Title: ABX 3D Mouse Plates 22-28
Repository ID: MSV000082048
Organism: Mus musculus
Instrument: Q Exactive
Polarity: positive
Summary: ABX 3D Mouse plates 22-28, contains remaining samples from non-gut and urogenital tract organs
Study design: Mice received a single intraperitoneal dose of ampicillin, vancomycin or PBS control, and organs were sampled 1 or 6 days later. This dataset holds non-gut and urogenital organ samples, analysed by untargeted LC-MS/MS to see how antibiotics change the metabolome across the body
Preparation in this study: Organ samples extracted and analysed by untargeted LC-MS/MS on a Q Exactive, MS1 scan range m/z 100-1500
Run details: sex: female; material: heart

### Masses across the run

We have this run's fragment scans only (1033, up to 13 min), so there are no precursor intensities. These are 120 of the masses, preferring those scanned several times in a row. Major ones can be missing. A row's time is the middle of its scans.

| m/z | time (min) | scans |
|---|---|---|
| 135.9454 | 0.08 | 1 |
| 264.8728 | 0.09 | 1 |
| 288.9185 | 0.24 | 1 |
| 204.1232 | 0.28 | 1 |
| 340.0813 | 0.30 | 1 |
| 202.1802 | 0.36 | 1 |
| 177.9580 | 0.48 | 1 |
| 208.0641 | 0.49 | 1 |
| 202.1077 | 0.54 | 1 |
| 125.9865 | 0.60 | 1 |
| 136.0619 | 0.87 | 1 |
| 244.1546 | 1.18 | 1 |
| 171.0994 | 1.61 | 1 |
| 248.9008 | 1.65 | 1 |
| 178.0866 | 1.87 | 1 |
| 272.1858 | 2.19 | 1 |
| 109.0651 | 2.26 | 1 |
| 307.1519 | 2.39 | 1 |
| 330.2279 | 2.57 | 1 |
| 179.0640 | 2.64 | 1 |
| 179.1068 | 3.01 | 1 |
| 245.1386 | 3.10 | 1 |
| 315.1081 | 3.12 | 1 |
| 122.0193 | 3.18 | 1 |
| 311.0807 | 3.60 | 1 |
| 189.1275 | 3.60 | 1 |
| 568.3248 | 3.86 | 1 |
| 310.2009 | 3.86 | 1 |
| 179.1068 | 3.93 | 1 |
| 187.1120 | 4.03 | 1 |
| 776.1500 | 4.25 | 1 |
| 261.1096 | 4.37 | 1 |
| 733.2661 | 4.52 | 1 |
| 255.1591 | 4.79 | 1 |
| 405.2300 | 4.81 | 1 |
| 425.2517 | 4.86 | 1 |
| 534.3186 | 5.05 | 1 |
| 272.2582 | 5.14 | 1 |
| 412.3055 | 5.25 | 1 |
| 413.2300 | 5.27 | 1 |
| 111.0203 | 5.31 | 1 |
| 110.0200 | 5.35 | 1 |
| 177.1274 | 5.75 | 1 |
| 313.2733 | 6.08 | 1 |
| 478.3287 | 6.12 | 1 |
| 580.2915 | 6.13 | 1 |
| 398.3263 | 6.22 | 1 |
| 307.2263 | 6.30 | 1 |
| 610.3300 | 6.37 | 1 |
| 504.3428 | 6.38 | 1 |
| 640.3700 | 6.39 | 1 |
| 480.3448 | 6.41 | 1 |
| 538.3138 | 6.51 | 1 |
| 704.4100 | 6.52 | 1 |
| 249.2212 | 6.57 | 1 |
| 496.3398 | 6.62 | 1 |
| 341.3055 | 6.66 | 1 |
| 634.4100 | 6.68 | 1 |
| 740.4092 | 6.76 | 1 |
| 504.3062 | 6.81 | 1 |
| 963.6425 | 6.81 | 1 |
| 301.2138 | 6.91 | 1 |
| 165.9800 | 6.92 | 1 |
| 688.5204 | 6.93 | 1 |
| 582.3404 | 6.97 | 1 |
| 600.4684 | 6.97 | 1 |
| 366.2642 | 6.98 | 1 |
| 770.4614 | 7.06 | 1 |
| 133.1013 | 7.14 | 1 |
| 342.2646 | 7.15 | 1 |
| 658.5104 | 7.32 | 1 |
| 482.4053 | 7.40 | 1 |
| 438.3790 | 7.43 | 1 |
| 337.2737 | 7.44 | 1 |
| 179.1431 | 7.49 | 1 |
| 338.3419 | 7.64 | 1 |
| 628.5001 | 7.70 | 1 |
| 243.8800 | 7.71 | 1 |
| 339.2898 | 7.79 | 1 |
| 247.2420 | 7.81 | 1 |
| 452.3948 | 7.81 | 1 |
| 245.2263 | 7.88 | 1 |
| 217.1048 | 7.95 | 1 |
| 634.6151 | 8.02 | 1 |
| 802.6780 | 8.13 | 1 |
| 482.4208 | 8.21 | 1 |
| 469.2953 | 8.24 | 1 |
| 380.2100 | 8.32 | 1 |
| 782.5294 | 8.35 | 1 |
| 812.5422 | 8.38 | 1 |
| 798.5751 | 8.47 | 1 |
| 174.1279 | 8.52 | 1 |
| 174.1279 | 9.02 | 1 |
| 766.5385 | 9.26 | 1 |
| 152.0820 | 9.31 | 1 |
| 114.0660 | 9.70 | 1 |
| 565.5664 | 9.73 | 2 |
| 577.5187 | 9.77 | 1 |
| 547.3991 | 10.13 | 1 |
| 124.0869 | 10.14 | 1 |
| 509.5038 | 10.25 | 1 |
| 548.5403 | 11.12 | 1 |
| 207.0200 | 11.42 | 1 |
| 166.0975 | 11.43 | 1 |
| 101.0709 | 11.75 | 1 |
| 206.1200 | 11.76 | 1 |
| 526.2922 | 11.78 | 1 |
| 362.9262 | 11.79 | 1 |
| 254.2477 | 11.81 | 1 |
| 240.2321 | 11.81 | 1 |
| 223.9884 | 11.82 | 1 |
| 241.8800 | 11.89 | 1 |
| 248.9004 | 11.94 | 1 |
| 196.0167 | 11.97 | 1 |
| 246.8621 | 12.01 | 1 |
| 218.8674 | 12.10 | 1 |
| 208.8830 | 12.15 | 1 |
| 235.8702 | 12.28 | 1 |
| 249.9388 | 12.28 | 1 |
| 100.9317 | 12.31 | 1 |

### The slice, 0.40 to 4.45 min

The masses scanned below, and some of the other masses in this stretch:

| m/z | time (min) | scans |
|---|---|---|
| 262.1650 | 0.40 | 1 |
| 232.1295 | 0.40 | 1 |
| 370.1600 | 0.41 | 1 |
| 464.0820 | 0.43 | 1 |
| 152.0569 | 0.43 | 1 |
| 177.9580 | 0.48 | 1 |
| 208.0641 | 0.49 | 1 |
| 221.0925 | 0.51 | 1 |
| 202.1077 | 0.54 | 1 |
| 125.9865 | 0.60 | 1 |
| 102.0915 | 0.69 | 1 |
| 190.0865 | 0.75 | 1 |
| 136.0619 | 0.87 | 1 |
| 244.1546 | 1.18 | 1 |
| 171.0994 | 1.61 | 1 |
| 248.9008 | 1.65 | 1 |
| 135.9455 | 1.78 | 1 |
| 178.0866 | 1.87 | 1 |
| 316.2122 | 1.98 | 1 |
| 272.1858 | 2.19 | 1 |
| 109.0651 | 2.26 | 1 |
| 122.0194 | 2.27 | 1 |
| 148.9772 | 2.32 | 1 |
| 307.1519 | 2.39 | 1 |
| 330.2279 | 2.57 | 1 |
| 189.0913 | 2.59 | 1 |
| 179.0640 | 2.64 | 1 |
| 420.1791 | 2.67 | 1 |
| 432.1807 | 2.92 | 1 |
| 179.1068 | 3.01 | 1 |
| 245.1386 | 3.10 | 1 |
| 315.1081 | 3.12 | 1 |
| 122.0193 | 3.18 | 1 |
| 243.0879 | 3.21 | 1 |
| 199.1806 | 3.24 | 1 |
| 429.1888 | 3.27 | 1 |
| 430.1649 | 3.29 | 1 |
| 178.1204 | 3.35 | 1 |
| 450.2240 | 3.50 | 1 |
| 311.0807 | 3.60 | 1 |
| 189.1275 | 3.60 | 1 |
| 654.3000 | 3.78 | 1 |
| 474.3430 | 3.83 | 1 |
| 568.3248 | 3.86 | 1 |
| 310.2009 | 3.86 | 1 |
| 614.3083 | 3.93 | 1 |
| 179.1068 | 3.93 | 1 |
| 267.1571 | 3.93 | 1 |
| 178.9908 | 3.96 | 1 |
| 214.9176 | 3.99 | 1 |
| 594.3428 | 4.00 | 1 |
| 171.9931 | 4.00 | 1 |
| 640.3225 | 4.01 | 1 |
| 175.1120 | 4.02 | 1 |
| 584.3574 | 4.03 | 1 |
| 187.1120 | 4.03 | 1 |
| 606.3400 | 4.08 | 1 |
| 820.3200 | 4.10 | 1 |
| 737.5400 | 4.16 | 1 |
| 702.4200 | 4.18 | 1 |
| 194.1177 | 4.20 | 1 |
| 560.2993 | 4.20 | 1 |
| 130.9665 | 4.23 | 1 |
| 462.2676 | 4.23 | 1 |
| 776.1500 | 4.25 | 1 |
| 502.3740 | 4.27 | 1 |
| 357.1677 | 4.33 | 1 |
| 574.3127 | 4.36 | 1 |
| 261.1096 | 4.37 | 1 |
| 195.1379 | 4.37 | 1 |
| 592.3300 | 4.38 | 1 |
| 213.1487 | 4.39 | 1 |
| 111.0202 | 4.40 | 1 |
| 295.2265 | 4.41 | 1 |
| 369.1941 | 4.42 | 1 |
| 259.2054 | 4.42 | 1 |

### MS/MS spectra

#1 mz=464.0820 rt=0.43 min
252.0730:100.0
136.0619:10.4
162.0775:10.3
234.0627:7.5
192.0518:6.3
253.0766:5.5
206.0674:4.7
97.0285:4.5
Neutral formula C14H18N5O11P ([M+H]+); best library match 2-[[9-[(2S,3S,4R,5R)-3,4-dihydroxy-5-(phosphonooxymethyl)oxolan-2-yl]purin-6-yl]amino]butanedioic acid, SMILES O=C(O)CC(Nc1ncnc2c1ncn2C1OC(COP(=O)(O)O)C(O)C1O)C(=O)O. Belongs to Nucleosides, nucleotides, and analogues / Purine nucleotides.

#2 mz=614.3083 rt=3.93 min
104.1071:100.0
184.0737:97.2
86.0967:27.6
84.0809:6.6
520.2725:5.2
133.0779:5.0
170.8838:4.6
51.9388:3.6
Best ion formula, uncertain: C30H49NO10P+. Estimated probability 0.90. Likely class: Glycerophospholipids.

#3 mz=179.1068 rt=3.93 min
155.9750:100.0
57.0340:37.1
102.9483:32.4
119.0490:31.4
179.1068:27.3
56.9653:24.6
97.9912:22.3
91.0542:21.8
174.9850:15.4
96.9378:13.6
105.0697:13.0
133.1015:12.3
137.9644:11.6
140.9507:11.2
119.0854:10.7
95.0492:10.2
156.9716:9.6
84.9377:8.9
Losses from the precursor: CH2O2 to 133.1015, C2H4O2 to 119.0854. Likely formula C11H14O2 ([M+H]+, ion C11H15O2+).

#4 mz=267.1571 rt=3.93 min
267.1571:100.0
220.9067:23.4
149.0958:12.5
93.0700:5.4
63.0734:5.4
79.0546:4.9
Likely inorganic or metal-containing ion. This scan alone may not settle the call. Estimated probability 0.78.

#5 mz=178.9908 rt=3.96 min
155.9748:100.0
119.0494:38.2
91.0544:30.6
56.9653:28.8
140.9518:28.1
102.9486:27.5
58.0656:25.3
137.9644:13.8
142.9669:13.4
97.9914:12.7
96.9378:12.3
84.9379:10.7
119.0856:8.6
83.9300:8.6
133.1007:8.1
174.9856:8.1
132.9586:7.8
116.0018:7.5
Likely inorganic or metal-containing ion. Estimated probability 0.80.

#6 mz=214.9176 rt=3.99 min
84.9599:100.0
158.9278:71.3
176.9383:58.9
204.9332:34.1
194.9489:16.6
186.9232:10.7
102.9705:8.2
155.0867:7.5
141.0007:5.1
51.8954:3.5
Likely inorganic or metal-containing ion. Estimated probability 0.80.

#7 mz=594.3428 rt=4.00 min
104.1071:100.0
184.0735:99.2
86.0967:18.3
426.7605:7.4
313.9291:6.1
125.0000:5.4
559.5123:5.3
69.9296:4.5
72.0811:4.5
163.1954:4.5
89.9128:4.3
Best ion formula, uncertain: C28H53NO10P+. This scan alone may not settle the call. Estimated probability 0.65.

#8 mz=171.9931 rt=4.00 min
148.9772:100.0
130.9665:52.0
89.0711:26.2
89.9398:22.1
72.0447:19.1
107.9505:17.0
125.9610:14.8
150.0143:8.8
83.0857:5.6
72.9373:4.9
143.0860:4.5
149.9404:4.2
Likely inorganic or metal-containing ion. Estimated probability 0.80.

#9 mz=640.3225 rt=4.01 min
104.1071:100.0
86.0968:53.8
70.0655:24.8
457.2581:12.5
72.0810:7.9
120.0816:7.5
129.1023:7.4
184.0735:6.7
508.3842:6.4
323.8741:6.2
Probably PC 22:4;O2, C30H52NO10P, as [M+Na]+. Estimated probability 0.72.

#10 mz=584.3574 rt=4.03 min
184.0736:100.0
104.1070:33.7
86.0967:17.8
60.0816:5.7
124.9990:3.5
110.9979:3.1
Low-mass fragments fit 104.1070 C5H14NO+, 86.0967 C5H12N+. Commonly read as 104.1070 (choline), though other structures fit. Candidate ion formulas, none certain: C34H50NO7+, score 0.30. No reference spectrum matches.

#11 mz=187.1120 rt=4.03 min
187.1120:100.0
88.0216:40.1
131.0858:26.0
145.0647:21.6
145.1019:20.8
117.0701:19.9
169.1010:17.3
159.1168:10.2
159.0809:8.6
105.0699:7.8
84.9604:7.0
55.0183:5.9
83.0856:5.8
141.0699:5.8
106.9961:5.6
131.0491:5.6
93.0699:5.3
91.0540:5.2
Losses from the precursor: H2O to 169.1010, CO to 159.1168, C2H2O to 145.1019, C3H6 to 145.0647. Composition C13H15O+; not identified further. Estimated probability 0.99.

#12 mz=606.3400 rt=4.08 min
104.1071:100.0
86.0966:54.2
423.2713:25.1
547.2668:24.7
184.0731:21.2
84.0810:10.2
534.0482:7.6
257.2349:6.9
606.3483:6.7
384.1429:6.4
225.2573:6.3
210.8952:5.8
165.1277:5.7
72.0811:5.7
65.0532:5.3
Losses from the precursor: C3H9N to 547.2668. Low-mass fragments fit 165.1277 C11H17O+, 104.1071 C5H14NO+, 86.0966 C5H12N+, 84.0810 C5H10N+, 72.0811 C4H10N+. Commonly read as 104.1071 (choline), though other structures fit. Candidate ion formulas, none certain: C34H49NNaO7+, score 0.21. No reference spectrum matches.

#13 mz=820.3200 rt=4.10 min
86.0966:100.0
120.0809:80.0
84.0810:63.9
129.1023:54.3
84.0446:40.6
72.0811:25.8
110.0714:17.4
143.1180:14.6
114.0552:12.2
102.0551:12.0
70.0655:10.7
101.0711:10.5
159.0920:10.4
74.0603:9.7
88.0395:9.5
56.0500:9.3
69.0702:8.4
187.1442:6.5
Low-mass fragments fit 129.1023 C6H13N2O+, 120.0809 C8H10N+, 86.0966 C5H12N+, 84.0810 C5H10N+, 84.0446 C4H6NO+. Commonly read as 120.0809 (phenylalanine immonium), 86.0966 (leucine or isoleucine immonium), 84.0810 (lysine or pipecolate immonium), though other structures fit. No confident formula. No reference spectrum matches.

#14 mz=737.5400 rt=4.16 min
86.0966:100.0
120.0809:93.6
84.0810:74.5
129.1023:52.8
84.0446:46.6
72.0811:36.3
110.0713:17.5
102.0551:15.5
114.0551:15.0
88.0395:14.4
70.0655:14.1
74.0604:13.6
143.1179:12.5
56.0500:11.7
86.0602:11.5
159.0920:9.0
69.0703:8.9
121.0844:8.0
Low-mass fragments fit 129.1023 C6H13N2O+, 120.0809 C8H10N+, 86.0966 C5H12N+, 84.0810 C5H10N+, 84.0446 C4H6NO+. Commonly read as 120.0809 (phenylalanine immonium), 86.0966 (leucine or isoleucine immonium), 84.0810 (lysine or pipecolate immonium), though other structures fit. No confident formula. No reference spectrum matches.

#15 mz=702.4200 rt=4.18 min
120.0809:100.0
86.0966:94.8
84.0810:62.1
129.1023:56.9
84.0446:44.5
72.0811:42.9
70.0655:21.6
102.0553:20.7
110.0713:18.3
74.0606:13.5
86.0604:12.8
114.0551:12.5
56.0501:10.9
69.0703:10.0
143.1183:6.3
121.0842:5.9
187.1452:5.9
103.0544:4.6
Low-mass fragments fit 129.1023 C6H13N2O+, 120.0809 C8H10N+, 86.0966 C5H12N+, 84.0810 C5H10N+, 84.0446 C4H6NO+. Commonly read as 120.0809 (phenylalanine immonium), 86.0966 (leucine or isoleucine immonium), 84.0810 (lysine or pipecolate immonium), though other structures fit. No confident formula. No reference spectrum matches.

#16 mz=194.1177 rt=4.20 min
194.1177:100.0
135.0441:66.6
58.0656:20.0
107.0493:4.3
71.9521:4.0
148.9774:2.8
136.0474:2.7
Losses from the precursor: C3H9N to 135.0441. Tentatively (4-carboxyphenyl)methyl-trimethylazanium, C[N+](C)(C)Cc1ccc(C(=O)O)cc1 (C11H16NO2, [M]+). Estimated probability 0.57.
Structure candidates for C11H16NO2 [M]+, most likely first: (4-carboxyphenyl)methyl-trimethylazanium, C[N+](C)(C)Cc1ccc(C(=O)O)cc1 (57%); (3-carboxyphenyl)methyl-trimethylazanium, C[N+](C)(C)Cc1cccc(C(=O)O)c1 (6%); none of these (37%)

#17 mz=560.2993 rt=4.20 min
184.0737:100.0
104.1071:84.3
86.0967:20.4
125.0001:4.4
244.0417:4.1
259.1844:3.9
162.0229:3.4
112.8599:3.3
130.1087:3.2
Low-mass fragments fit 104.1071 C5H14NO+, 86.0967 C5H12N+. Commonly read as 104.1071 (choline), though other structures fit. No confident formula. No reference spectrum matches.

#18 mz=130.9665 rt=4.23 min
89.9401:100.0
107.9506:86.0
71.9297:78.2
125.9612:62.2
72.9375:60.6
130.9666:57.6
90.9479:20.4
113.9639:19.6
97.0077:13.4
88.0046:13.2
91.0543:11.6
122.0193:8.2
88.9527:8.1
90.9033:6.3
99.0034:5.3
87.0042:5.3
Likely iron adduct ion: FeC2H5NO2+. Estimated probability 0.97.

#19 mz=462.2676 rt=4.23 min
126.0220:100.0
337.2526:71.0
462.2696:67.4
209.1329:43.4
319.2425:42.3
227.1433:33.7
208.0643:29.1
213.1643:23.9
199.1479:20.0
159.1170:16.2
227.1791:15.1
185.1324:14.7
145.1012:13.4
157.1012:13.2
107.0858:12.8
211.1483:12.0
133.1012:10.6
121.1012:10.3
Best ion formula, uncertain: C26H40NO4S+. Estimated probability 0.64.

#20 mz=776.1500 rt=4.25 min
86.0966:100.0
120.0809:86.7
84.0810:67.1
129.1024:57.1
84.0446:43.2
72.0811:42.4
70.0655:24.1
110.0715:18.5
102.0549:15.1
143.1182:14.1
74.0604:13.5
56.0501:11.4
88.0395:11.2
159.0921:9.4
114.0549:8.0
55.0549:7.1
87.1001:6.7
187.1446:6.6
Low-mass fragments fit 129.1024 C6H13N2O+, 120.0809 C8H10N+, 86.0966 C5H12N+, 84.0810 C5H10N+, 84.0446 C4H6NO+. Commonly read as 120.0809 (phenylalanine immonium), 86.0966 (leucine or isoleucine immonium), 84.0810 (lysine or pipecolate immonium), though other structures fit. No confident formula. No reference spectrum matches.

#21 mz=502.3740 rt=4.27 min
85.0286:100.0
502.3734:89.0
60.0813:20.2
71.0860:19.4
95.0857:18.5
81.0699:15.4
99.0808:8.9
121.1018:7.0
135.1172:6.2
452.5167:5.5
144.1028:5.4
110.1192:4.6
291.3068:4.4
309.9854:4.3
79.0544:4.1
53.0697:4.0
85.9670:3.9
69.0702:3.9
Best ion formula, uncertain: C27H52NO7+. Estimated probability 0.76.
Structure candidates for C27H51NO7 [M+H]+, most likely first: CCCCCC(O)CCC1C(O)CC(O)C1CCCCCCC(=O)OC(CC(=O)[O-])C[N+](C)(C)C (37%); none of these (63%)

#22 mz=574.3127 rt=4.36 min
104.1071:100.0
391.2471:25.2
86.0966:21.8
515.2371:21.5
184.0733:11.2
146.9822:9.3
Tentatively the lipid LPC 18:2;O2 (C26H50NO9P, [M+Na]+). Estimated probability 0.80.

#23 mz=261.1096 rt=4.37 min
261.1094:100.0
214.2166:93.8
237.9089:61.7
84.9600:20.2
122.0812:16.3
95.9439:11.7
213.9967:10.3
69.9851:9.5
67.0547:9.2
Low-mass fragments fit 122.0812 C4H12NO3+, 67.0547 C5H7+. No confident formula. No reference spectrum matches.

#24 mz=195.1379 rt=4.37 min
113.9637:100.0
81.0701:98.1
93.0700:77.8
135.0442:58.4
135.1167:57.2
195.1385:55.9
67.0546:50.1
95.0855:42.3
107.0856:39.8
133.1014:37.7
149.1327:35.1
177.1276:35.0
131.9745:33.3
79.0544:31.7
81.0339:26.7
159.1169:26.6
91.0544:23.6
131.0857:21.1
Losses from the precursor: H2O to 177.1276, 2 H2O to 159.1169, CH2O2 to 149.1327, C2H4O2 to 135.1167. Composition C12H19O2+; not identified further. Estimated probability 1.00.

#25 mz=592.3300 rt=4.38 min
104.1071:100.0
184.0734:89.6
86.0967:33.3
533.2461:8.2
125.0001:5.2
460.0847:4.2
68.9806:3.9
Low-mass fragments fit 104.1071 C5H14NO+, 86.0967 C5H12N+. Commonly read as 104.1071 (choline), though other structures fit. Candidate ion formulas, none certain: C26H51NNaO12+, score 0.37. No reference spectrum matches.

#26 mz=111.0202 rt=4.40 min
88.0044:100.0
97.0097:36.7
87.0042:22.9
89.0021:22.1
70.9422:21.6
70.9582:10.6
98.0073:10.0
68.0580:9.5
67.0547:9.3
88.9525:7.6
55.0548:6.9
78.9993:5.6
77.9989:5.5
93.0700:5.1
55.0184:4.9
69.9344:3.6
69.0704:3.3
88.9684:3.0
No confident formula. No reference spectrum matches.

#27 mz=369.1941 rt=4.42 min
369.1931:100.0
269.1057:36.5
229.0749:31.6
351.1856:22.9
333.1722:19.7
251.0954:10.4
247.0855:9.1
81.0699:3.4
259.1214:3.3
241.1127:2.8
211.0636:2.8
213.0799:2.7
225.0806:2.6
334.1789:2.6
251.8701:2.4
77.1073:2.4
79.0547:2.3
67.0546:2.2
Losses from the precursor: 2 H2O to 333.1722. Low-mass fragments fit 81.0699 C6H9+, 79.0547 C6H7+, 67.0546 C5H7+. No confident formula. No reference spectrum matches.

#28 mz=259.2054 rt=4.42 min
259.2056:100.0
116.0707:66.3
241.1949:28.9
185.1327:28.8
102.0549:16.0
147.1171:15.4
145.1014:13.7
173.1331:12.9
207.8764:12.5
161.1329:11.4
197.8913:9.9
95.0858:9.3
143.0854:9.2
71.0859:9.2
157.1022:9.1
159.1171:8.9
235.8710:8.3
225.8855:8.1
Losses from the precursor: H2O to 241.1949. Best ion formula, uncertain: C18H27O+. Estimated probability 0.90.
Structure candidates for C18H26O [M+H]+, most likely first: CC12CCC3C4CCCC=C4CCC3C1CCC2=O (29%); CC12CCCCC1=CCC1C3CCC(=O)C3CCC12 (12%); none of these (59%)

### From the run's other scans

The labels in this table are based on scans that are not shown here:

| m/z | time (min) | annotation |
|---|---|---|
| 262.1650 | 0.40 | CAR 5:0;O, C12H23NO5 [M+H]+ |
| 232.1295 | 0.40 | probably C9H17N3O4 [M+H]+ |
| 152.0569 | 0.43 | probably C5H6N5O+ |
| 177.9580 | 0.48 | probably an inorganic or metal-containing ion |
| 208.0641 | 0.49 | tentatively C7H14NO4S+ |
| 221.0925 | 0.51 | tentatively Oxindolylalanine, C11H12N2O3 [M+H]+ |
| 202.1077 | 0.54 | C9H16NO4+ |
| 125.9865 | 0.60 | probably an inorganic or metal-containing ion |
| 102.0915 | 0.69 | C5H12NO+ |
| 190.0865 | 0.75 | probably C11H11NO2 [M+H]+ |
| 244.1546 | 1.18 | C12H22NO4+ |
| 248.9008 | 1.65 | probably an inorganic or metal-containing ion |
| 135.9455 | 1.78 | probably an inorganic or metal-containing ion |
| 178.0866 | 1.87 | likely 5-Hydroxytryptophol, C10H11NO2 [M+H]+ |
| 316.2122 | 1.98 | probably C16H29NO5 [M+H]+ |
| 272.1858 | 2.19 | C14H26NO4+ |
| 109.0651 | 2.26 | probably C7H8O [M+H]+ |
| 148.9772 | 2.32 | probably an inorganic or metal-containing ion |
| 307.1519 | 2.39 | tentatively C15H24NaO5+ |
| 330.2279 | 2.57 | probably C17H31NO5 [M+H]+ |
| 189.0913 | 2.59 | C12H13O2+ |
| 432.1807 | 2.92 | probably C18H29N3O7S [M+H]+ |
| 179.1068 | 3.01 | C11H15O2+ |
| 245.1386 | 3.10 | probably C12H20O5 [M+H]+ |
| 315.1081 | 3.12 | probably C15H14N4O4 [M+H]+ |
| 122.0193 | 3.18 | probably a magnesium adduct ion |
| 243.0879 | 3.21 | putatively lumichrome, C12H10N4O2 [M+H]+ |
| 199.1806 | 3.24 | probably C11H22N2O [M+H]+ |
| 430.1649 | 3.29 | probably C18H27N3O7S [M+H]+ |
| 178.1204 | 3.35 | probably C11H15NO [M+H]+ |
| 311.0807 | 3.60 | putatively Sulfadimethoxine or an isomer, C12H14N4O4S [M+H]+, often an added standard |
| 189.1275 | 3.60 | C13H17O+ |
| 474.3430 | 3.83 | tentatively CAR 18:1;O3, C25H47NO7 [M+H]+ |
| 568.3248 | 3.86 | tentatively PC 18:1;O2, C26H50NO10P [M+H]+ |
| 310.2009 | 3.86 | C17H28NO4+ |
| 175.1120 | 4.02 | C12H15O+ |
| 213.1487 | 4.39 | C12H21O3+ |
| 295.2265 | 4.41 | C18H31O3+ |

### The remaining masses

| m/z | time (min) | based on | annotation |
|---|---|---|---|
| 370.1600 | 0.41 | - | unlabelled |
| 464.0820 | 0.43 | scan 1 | putatively 2-[[9-[(2S,3S,4R,5R)-3,4-dihydroxy-5-(phosphonooxymethyl)oxolan-2-yl]purin-6-yl]amino]butanedioic acid, C14H18N5O11P [M+H]+ |
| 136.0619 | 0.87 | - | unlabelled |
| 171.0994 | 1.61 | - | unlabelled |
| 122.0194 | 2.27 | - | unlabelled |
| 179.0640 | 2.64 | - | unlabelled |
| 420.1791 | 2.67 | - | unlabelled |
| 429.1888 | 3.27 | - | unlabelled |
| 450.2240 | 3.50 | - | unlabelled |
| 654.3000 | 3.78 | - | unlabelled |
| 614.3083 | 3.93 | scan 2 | tentatively C30H49NO10P+ |
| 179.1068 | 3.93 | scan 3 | probably C11H14O2 [M+H]+ |
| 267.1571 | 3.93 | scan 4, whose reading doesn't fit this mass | unlabelled |
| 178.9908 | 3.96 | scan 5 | probably an inorganic or metal-containing ion |
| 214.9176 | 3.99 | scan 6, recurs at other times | probably an inorganic or metal-containing ion (perhaps background, or a peak's tail) |
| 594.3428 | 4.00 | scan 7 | tentatively C28H53NO10P+ |
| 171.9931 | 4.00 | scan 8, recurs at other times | probably an inorganic or metal-containing ion (perhaps background, or a peak's tail) |
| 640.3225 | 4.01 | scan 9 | likely PC 22:4;O2, C30H52NO10P [M+Na]+ |
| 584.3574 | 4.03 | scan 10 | unlabelled |
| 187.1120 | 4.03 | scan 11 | C13H15O+ |
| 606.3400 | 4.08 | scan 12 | unlabelled |
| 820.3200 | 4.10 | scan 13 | unlabelled |
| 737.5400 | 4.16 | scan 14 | unlabelled |
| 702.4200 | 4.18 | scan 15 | unlabelled |
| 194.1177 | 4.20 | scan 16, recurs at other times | tentatively (4-carboxyphenyl)methyl-trimethylazanium, C11H16NO2 [M]+, usually a lab contaminant (perhaps background, or a peak's tail) |
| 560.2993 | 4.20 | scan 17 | unlabelled |
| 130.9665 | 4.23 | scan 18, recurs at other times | probably an iron adduct ion (perhaps background, or a peak's tail) |
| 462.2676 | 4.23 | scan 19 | tentatively C26H40NO4S+ |
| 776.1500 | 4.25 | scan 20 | unlabelled |
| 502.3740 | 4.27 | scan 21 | tentatively C27H52NO7+ |
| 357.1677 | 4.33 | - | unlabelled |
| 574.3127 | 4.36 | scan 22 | tentatively LPC 18:2;O2, C26H50NO9P [M+Na]+ |
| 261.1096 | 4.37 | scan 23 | unlabelled |
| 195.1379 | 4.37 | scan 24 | C12H19O2+ |
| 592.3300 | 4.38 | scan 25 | unlabelled |
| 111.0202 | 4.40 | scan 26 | unlabelled |
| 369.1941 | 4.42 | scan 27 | unlabelled |
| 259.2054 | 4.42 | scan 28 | tentatively C18H27O+ |